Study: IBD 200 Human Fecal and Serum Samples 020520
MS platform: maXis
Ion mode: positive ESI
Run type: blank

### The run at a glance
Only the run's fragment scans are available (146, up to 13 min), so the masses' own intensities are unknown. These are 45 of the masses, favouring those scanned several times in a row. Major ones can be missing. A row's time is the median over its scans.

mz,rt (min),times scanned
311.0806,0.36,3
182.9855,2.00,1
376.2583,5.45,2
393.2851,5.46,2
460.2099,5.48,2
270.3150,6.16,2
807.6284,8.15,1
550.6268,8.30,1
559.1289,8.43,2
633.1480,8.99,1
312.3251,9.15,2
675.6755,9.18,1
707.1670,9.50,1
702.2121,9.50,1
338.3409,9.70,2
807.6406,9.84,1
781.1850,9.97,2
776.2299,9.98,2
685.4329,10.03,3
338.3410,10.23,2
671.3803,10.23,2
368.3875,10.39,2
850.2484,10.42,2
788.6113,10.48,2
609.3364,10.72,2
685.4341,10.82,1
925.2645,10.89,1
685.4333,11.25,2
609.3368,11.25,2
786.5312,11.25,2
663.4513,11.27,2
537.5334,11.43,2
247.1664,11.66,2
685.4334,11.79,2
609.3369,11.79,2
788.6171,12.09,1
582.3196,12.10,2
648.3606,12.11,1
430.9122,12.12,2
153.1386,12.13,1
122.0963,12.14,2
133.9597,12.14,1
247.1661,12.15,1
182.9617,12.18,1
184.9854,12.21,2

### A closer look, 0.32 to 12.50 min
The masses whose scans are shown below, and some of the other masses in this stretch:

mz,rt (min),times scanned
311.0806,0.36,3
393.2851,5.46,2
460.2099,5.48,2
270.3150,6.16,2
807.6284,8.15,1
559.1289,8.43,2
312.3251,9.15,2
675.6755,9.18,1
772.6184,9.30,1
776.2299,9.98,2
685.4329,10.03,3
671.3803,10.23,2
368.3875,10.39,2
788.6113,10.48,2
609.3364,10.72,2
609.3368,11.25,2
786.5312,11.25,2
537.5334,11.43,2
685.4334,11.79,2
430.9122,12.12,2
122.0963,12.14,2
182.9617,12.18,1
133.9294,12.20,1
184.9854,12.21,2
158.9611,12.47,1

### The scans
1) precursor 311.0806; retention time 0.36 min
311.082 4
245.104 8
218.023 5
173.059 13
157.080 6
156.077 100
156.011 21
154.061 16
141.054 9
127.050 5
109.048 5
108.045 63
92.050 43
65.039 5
[M+H]+ of C12H14N4O4S: Sulfadimethoxine, COc1cc(NS(=O)(=O)c2ccc(N)cc2)nc(OC)n1, or an isomer much like it. Class: Benzene and substituted derivatives.
Possible structures for C12H14N4O4S [M+H]+ (probability): Sulfadimethoxine, COc1cc(NS(=O)(=O)c2ccc(N)cc2)nc(OC)n1: 0.39; sulphamoprine, COc1cc(OC)nc(NS(=O)(=O)c2ccc(N)cc2)n1: 0.09; Sulfadoxine, COc1ncnc(NS(=O)(=O)c2ccc(N)cc2)c1OC: 0.05; something else: 0.47
Fragment ions: 311.082 = C12H15N4O4S+ (precursor); 245.104 = C12H13N4O2+ loss of H2O2S; 218.023 = C6H8N3O4S+ loss of C6H7N; 156.077 = C6H10N3O2+ loss of C6H5NO2S; 156.011 = C6H6NO2S+ loss of C6H9N3O2; 154.061 = C6H8N3O2+ loss of C6H7NO2S; 141.054 = C7H9O3+ loss of C5H6N4OS; 127.050 = C5H7N2O2+ loss of C7H8N2O2S; 108.045 = C6H6NO+; 92.050 = C6H6N+; 65.039 = C5H5+

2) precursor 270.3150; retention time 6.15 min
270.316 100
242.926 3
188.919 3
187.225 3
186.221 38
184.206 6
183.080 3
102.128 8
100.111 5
The ion is C18H40N+. Class: Organonitrogen compounds.
Fragment ions: 270.316 = C18H40N+ (precursor); 186.221 = C12H28N+ loss of C6H12; 184.206 = C12H26N+ loss of C6H14; 102.128 = C6H16N+ loss of C12H24; 100.111 = C6H14N+ loss of C12H26

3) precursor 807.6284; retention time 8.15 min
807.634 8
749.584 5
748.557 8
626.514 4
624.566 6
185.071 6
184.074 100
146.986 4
The ion is C45H89N2NaO6P+.
Fragment ions: 807.634 = C45H89N2NaO6P+ (precursor); 748.557 = C42H80NNaO6P+ loss of C3H9N; 146.986 = C4H4O4P+

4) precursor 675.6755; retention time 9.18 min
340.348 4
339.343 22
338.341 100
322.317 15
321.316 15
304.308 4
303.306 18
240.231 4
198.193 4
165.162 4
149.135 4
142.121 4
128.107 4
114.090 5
The ion is C44H87N2O2+. Class: Fatty Acyls.
Fragment ions: 338.341 = C22H44NO+; 321.316 = C22H41O+; 303.306 = C22H39+; 240.231 = C15H30NO+; 142.121 = C8H16NO+; 128.107 = C7H14NO+; 114.090 = C6H12NO+

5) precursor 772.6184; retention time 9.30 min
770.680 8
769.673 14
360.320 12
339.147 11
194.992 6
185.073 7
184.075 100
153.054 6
Probably PC O-36:2, C44H86NO7P, as [M+H]+.
Fragment ions: 153.054 = C8H9O3+

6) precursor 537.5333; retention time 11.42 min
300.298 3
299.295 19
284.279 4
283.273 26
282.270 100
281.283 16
The ion is C34H69N2O2+. This scan alone may not settle the call. Some main peaks are unassigned, so the spectrum may be mixed.

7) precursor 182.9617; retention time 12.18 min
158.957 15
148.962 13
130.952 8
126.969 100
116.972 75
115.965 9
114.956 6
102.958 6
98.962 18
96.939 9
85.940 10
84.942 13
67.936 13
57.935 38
Reads as inorganic or metal-containing ion.

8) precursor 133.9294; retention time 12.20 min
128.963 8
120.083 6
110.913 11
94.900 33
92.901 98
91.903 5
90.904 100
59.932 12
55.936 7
Reads as inorganic or metal-containing ion.

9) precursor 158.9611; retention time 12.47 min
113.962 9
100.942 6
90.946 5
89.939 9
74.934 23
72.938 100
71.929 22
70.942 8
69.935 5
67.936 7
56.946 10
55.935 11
Reads as inorganic or metal-containing ion.

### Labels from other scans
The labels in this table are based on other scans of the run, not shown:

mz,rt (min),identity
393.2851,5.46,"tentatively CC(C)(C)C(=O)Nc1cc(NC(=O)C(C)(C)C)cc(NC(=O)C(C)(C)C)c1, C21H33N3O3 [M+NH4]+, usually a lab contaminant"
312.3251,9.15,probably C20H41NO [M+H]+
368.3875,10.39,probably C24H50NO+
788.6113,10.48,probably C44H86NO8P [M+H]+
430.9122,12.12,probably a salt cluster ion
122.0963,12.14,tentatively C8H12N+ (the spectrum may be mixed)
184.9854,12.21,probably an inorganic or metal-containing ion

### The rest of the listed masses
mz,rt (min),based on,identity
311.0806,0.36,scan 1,"Sulfadimethoxine or an isomer, C12H14N4O4S [M+H]+, often an added standard"
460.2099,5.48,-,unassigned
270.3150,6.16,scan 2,C18H40N+
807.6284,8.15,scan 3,C45H89N2NaO6P+
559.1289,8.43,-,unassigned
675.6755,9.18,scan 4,C44H87N2O2+
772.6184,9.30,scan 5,"likely PC O-36:2, C44H86NO7P [M+H]+"
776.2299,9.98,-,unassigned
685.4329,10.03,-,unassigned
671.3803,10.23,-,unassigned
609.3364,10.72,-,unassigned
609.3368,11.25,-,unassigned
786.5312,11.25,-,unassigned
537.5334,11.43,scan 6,probably C34H69N2O2+ (the spectrum may be mixed)
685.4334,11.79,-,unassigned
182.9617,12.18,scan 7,probably an inorganic or metal-containing ion
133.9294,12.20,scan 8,probably an inorganic or metal-containing ion
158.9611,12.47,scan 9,probably an inorganic or metal-containing ion